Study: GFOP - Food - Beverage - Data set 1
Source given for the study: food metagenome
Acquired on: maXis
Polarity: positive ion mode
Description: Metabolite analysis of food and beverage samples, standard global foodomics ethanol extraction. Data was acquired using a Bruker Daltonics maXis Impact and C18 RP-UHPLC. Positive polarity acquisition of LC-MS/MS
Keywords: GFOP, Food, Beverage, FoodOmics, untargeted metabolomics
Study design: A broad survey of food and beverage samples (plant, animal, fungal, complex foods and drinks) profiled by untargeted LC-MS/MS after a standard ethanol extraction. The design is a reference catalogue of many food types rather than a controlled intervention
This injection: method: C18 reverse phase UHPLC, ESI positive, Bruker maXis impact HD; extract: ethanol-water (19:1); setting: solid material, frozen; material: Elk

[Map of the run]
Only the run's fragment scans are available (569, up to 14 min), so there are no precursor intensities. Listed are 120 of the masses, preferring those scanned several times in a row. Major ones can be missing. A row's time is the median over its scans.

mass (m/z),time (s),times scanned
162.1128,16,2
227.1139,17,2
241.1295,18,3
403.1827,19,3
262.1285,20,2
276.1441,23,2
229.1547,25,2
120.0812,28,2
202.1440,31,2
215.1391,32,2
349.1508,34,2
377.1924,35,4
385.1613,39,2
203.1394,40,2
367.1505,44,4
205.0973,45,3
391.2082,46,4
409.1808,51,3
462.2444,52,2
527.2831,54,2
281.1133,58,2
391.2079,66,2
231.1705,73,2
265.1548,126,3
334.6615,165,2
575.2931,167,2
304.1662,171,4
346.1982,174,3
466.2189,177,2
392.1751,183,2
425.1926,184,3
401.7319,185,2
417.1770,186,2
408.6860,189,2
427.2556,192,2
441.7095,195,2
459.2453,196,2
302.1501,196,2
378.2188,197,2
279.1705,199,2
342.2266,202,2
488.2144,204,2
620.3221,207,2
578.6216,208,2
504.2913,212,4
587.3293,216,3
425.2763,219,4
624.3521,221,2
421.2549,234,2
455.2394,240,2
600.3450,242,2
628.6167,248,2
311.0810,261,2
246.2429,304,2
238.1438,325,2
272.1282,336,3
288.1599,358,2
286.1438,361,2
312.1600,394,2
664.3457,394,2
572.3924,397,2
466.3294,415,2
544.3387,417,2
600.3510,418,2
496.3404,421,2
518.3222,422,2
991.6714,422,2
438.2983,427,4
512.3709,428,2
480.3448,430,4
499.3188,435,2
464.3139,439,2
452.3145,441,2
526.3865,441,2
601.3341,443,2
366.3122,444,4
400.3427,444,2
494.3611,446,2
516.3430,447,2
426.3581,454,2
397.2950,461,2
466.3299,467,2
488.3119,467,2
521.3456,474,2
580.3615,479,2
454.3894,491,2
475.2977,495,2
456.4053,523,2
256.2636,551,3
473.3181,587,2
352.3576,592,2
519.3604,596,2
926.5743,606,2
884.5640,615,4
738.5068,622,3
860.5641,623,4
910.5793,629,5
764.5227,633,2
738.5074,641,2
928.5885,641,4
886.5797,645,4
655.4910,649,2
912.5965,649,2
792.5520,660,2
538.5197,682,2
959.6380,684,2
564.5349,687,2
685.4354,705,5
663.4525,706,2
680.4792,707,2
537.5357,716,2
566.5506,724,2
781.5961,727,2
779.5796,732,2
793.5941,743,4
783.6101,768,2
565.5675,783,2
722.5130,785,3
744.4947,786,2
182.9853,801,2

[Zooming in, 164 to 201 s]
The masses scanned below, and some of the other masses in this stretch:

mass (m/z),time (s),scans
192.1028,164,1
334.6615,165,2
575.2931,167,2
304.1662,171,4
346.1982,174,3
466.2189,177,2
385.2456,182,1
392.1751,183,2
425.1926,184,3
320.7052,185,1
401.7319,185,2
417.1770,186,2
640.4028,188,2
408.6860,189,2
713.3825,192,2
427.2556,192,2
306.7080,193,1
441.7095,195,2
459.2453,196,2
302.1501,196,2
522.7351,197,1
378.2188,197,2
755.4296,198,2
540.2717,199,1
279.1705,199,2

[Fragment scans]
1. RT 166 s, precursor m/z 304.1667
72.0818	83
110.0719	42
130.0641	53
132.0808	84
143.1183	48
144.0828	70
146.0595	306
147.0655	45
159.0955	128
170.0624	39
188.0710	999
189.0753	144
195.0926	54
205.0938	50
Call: [M+H]+ of C16H21N3O3; a weak lead is tryptophylvaline, CC(C)C(NC(=O)C(N)Cc1c[nH]c2ccccc12)C(=O)O or something close to it. A better scan would help confirm this.

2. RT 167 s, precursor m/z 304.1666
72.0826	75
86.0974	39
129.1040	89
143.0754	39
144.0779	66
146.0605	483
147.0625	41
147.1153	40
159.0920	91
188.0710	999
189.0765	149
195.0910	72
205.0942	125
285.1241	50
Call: [M+H]+ of C16H21N3O3; a weak lead is tryptophylvaline, CC(C)C(NC(=O)C(N)Cc1c[nH]c2ccccc12)C(=O)O or something close to it. Likely class: Carboxylic acids and derivatives. A better scan would help confirm this.

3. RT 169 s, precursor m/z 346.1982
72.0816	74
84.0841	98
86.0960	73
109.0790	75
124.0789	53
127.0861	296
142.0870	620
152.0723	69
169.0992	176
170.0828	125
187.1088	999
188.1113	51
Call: Ion C15H28N3O6+, likely [M+H]+ of C15H27N3O6; structure open. A better scan would help confirm this.

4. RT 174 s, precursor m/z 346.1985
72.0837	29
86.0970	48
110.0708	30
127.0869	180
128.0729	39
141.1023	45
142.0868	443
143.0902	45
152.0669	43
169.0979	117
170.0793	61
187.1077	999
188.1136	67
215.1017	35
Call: Fragment formulas: 187.1077 C8H15N2O3+, 142.0868 C7H12NO2+. [M+H]+ of C15H27N3O6; a weak lead is Asp-Val-Leu, CC(C)CC(NC(=O)C(NC(=O)C(N)CC(=O)O)C(C)C)C(=O)O or something close to it.
Ranked candidates for C15H27N3O6 [M+H]+: Asp-Val-Leu, CC(C)CC(NC(=O)C(NC(=O)C(N)CC(=O)O)C(C)C)C(=O)O 0.18; Asp-Val-Ile, CCC(C)C(NC(=O)C(NC(=O)C(N)CC(=O)O)C(C)C)C(=O)O 0.08; something else 0.74

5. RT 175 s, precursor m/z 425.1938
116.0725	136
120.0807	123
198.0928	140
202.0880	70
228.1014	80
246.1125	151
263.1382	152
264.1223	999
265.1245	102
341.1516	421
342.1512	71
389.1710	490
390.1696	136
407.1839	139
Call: Peaks explained: 389.1710 C20H25N2O6+, 341.1516 C19H21N2O4+, 246.1125 C14H16NO3+, 120.0807 C8H10N+. Ion C20H29N2O8+, likely [M+H]+ of C20H28N2O8; structure open.

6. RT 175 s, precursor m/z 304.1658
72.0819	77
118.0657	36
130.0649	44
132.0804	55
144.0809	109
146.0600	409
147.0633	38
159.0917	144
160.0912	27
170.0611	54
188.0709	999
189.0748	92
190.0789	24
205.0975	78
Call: [M+H]+ of C16H21N3O3; a weak lead is Val-trp, CC(C)C(N)C(=O)NC(Cc1c[nH]c2ccccc12)C(=O)O or something close to it.

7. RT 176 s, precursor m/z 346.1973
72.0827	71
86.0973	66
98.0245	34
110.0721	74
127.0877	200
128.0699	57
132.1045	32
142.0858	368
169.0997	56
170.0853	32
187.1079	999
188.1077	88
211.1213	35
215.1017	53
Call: Assigned product ions: 187.1079 C8H15N2O3+, 142.0858 C7H12NO2+. [M+H]+ of C15H27N3O6; a weak lead is Asp-Val-Leu, CC(C)CC(NC(=O)C(NC(=O)C(N)CC(=O)O)C(C)C)C(=O)O or something close to it.
Ranked candidates for C15H27N3O6 [M+H]+: Asp-Val-Leu, CC(C)CC(NC(=O)C(NC(=O)C(N)CC(=O)O)C(C)C)C(=O)O 0.18; Asp-Val-Ile, CCC(C)C(NC(=O)C(NC(=O)C(N)CC(=O)O)C(C)C)C(=O)O 0.08; something else 0.74

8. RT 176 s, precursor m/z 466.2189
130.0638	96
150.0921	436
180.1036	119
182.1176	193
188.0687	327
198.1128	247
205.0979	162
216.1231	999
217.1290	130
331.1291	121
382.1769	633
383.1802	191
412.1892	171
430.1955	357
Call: Fragments: 382.1769 C21H24N3O4+, 216.1231 C10H18NO4+, 198.1128 C10H16NO3+, 150.0921 C9H12NO+. Ion C22H32N3O8+, likely [M+H]+ of C22H31N3O8; structure open.
Ranked candidates for C22H31N3O8 [M+H]+: CC(C)C(NCC(=O)C(O)C(O)C(O)CO)C(=O)NC(Cc1c[nH]c2ccccc12)C(=O)O (in silico) 0.12; CC(C)C(NCC1(O)OC(CO)C(O)C1O)C(=O)NC(Cc1c[nH]c2ccccc12)C(=O)O (in silico) 0.07; something else 0.81

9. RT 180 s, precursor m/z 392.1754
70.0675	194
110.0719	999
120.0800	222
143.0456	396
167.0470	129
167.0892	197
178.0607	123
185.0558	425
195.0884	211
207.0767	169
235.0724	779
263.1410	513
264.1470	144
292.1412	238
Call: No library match. No formula scored well. By mass alone: 143.0456 C5H7N2O3+, 110.0719 C5H8N3+. Often a marker: 110.0719 (histidine immonium); isomers are possible.

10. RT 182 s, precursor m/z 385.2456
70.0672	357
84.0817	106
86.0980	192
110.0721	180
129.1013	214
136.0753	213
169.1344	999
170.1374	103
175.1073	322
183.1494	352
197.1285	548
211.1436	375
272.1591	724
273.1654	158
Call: Fragments: 197.1285 C10H17N2O2+, 169.1344 C9H17N2O+. Ion C18H33N4O5+, likely [M+H]+ of C18H32N4O5; structure open.
Ranked candidates for C18H32N4O5 [M+H]+: CCC(C)C(N)C(=O)N1CCCC1C(=O)NC(C(=O)NCC(=O)O)C(C)C (in silico) 0.07; CC(C)CC(N)C(=O)N1CCCC1C(=O)NC(C(=O)NCC(=O)O)C(C)C (in silico) 0.04; something else 0.89

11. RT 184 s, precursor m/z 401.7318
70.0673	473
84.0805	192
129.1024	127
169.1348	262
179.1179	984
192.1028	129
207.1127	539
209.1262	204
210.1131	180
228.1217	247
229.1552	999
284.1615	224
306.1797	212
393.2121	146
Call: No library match. No formula scored well. By mass alone: 129.1024 C6H13N2O+, 84.0805 C5H10N+. Often a marker: 84.0805 (lysine or pipecolate immonium); isomers are possible.

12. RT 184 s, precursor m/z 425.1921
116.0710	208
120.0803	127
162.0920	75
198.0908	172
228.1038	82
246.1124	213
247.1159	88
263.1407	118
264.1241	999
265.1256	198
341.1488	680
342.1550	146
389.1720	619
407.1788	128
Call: Assigned ions: 389.1720 C20H25N2O6+, 264.1241 C14H18NO4+, 246.1124 C14H16NO3+, 162.0920 C10H12NO+, 120.0803 C8H10N+, 116.0710 C5H10NO2+. Ion C20H29N2O8+, likely [M+H]+ of C20H28N2O8; structure open.
Ranked candidates for C20H28N2O8 [M+H]+: O=C(CNC(Cc1ccccc1)C(=O)N1CCCC1C(=O)O)C(O)C(O)C(O)CO (in silico) 0.19; O=C(O)C1CCCN1C(=O)C(Cc1ccccc1)NCC1(O)OC(CO)C(O)C1O (in silico) 0.04; something else 0.77

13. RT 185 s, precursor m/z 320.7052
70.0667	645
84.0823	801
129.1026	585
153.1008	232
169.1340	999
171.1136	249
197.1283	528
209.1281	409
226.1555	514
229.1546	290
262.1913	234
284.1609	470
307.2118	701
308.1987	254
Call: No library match. No formula scored well.

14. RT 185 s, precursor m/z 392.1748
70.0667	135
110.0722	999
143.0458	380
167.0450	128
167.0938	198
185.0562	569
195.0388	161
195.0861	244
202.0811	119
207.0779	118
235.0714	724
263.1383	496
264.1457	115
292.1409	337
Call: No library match. No formula scored well. By mass alone: 167.0450 C7H7N2O3+, 143.0458 C5H7N2O3+.

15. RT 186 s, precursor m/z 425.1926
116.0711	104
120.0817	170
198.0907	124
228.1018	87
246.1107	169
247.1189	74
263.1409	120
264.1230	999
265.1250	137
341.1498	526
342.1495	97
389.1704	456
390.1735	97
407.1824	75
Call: Fragment formulas: 341.1498 C19H21N2O4+, 264.1230 C14H18NO4+. Ion C20H29N2O8+, likely [M+H]+ of C20H28N2O8; structure open.
Ranked candidates for C20H28N2O8 [M+H]+: O=C(CNC(Cc1ccccc1)C(=O)N1CCCC1C(=O)O)C(O)C(O)C(O)CO (in silico) 0.19; O=C(O)C1CCCN1C(=O)C(Cc1ccccc1)NCC1(O)OC(CO)C(O)C1O (in silico) 0.04; something else 0.77

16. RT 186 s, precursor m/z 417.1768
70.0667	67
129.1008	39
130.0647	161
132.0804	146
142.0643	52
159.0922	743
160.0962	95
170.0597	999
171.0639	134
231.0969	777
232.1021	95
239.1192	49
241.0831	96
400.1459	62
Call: Peaks explained: 241.0831 C10H13N2O5+, 239.1192 C15H15N2O+, 170.0597 C11H8NO+, 159.0922 C10H11N2+, 132.0804 C9H10N+, 130.0647 C9H8N+. [M+H]+ of C20H24N4O6; probably NC(Cc1c[nH]c2ccccc12)C(=O)N1CCCC1C(=O)NC(CC(=O)O)C(=O)O or a near isomer. Likely class: Carboxylic acids and derivatives.

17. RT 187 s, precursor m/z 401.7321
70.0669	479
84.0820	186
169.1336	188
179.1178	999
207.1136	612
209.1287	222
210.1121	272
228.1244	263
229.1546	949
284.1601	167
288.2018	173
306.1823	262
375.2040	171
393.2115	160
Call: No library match. No formula scored well. By mass alone: 169.1336 C9H17N2O+.

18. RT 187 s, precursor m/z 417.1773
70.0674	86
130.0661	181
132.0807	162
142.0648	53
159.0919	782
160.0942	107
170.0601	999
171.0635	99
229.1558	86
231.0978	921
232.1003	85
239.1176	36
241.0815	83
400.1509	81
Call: Fragments: 231.0978 C9H15N2O5+, 170.0601 C11H8NO+. [M+H]+ of C20H24N4O6; probably NC(Cc1c[nH]c2ccccc12)C(=O)N1CCCC1C(=O)NC(CC(=O)O)C(=O)O or a near isomer.

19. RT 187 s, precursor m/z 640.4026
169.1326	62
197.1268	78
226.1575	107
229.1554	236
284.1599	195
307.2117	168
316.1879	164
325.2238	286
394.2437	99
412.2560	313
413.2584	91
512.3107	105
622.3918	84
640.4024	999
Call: Fragments: 412.2560 C19H34N5O5+, 394.2437 C18H36NO8+, 307.2117 C15H31O6+, 229.1554 C11H21N2O3+. Ion C30H54N7O8+, likely [M+H]+ of C30H53N7O8; structure open.

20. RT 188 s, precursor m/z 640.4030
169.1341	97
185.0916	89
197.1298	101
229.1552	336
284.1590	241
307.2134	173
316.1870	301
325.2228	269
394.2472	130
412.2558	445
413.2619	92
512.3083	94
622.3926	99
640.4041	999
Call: Fragment formulas: 412.2558 C19H34N5O5+, 229.1552 C11H21N2O3+. Ion C30H54N7O8+, likely [M+H]+ of C30H53N7O8; structure open. Likely class: Polypeptides.

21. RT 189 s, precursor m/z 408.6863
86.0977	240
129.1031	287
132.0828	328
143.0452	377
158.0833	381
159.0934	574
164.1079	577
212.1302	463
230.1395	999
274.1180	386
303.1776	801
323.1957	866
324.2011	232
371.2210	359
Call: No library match. No formula scored well. By mass alone: 164.1079 C10H14NO+, 143.0452 C5H7N2O3+, 129.1031 C6H13N2O+.

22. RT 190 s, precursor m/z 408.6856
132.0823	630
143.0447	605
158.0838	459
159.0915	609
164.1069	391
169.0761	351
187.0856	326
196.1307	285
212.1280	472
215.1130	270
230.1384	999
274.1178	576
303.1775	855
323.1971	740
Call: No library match. No formula scored well. By mass alone: 159.0915 C10H11N2+. Often a marker: 159.0915 (tryptophan immonium); isomers are possible.

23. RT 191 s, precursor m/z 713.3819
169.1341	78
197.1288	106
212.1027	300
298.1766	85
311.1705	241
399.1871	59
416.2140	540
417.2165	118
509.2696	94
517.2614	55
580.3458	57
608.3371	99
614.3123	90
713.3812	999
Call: Assigned product ions: 311.1705 C13H27O8+, 212.1027 C9H14N3O3+. Ion C31H53N8O11+, likely [M+H]+ of C31H52N8O11; structure open.
Ranked candidates for C31H52N8O11 [M+H]+: CC(C)C(N)C(=O)N1CCCC1C(=O)NC(C(=O)N1CCCC1C(=O)NC(CC(N)=O)C(=O)NC(C(=O)NC(CO)C(=O)O)C(C)C)C(C)O (in silico) 0.15; something else 0.85

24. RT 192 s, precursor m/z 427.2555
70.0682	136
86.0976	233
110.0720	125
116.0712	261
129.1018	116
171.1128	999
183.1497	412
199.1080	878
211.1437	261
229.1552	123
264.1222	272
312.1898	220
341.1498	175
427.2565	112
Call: Ion C20H35N4O6+, likely [M+H]+ of C20H34N4O6; structure open.
Ranked candidates for C20H34N4O6 [M+H]+: CCC(C)C(NC(=O)C1CCCN1C(=O)C(N)C(C)O)C(=O)N1CCCC1C(=O)O (in silico) 0.07; CC(C)CC(NC(=O)C1CCCN1C(=O)C(N)C(C)O)C(=O)N1CCCC1C(=O)O (in silico) 0.06; something else 0.87

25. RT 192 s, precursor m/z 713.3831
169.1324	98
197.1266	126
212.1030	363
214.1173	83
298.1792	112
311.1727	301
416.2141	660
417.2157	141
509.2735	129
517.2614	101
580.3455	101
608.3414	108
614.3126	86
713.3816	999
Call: Peaks explained: 608.3414 C28H46N7O8+, 212.1030 C9H14N3O3+. Ion C31H53N8O11+, likely [M+H]+ of C31H52N8O11; structure open. Likely class: Peptidomimetics.
Ranked candidates for C31H52N8O11 [M+H]+: CC(C)C(N)C(=O)N1CCCC1C(=O)NC(C(=O)N1CCCC1C(=O)NC(CC(N)=O)C(=O)NC(C(=O)NC(CO)C(=O)O)C(C)C)C(C)O (in silico) 0.15; something else 0.85

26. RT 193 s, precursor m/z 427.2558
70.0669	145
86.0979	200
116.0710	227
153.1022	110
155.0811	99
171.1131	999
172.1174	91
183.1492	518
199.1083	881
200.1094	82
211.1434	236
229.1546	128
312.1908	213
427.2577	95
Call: Assigned ions: 199.1083 C9H15N2O3+, 183.1492 C10H19N2O+, 171.1131 C8H15N2O2+. Ion C20H35N4O6+, likely [M+H]+ of C20H34N4O6; structure open.
Ranked candidates for C20H34N4O6 [M+H]+: CCC(C)C(NC(=O)C1CCCN1C(=O)C(N)C(C)O)C(=O)N1CCCC1C(=O)O (in silico) 0.07; CC(C)CC(NC(=O)C1CCCN1C(=O)C(N)C(C)O)C(=O)N1CCCC1C(=O)O (in silico) 0.06; something else 0.87

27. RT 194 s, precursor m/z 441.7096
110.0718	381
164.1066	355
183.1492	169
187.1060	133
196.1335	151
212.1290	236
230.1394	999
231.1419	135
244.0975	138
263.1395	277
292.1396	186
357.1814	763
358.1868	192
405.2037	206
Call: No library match. No formula scored well. By mass alone: 110.0718 C5H8N3+. Often a marker: 110.0718 (histidine immonium); isomers are possible.

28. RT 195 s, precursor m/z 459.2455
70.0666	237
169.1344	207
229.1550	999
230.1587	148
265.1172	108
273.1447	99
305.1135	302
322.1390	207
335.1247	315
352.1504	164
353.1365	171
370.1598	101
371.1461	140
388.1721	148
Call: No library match. No formula scored well. By mass alone: 169.1344 C9H17N2O+.

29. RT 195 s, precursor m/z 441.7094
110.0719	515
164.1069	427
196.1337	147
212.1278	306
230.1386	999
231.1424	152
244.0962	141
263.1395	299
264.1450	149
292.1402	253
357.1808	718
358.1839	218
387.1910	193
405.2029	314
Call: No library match. No formula scored well. By mass alone: 110.0719 C5H8N3+. Often a marker: 110.0719 (histidine immonium); isomers are possible.

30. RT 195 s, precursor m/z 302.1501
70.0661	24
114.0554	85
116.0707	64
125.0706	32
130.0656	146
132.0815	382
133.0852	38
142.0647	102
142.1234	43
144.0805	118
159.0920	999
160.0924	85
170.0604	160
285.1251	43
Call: Fragment formulas: 285.1251 C16H17N2O3+, 170.0604 C11H8NO+, 159.0920 C10H11N2+, 144.0805 C10H10N+, 132.0815 C9H10N+. C16H19N3O3, [M+H]+: trp-pro or an isomer (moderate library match). C(=O)(O)C1CCCN1C(=O)C(N)Cc1c[nH]c2ccccc12

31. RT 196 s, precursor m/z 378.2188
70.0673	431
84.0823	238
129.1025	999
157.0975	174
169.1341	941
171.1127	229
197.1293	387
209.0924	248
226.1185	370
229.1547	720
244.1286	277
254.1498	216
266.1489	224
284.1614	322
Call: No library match. No formula scored well. By mass alone: 169.1341 C9H17N2O+, 157.0975 C7H13N2O2+, 129.1025 C6H13N2O+.

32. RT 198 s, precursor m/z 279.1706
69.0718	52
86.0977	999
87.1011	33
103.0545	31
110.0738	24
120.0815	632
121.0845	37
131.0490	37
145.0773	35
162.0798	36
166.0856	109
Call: Best ion formula, uncertain: C15H23N2O3+. A better scan would help confirm this.

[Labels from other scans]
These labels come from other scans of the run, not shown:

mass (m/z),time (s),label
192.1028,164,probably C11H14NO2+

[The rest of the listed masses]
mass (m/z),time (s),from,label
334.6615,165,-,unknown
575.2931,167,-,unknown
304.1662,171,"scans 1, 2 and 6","tentatively tryptophylvaline or an isomer, C16H21N3O3 [M+H]+"
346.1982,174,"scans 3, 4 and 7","tentatively Asp-Val-Leu or an isomer, C15H27N3O6 [M+H]+"
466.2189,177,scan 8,probably C22H31N3O8 [M+H]+
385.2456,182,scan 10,probably C18H32N4O5 [M+H]+
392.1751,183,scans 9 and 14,unknown
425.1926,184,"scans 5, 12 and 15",probably C20H28N2O8 [M+H]+
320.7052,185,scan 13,unknown
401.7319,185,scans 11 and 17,unknown
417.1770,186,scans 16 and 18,"likely NC(Cc1c[nH]c2ccccc12)C(=O)N1CCCC1C(=O)NC(CC(=O)O)C(=O)O or an isomer, C20H24N4O6 [M+H]+"
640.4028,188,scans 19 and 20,probably C30H53N7O8 [M+H]+
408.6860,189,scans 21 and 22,unknown
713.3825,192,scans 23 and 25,probably C31H52N8O11 [M+H]+
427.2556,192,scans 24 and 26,probably C20H34N4O6 [M+H]+
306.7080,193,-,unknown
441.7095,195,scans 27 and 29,unknown
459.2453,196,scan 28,unknown
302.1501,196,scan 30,"tentatively trp-pro or an isomer, C16H19N3O3 [M+H]+"
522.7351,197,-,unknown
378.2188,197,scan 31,unknown
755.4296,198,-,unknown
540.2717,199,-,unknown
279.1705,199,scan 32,tentatively C15H23N2O3+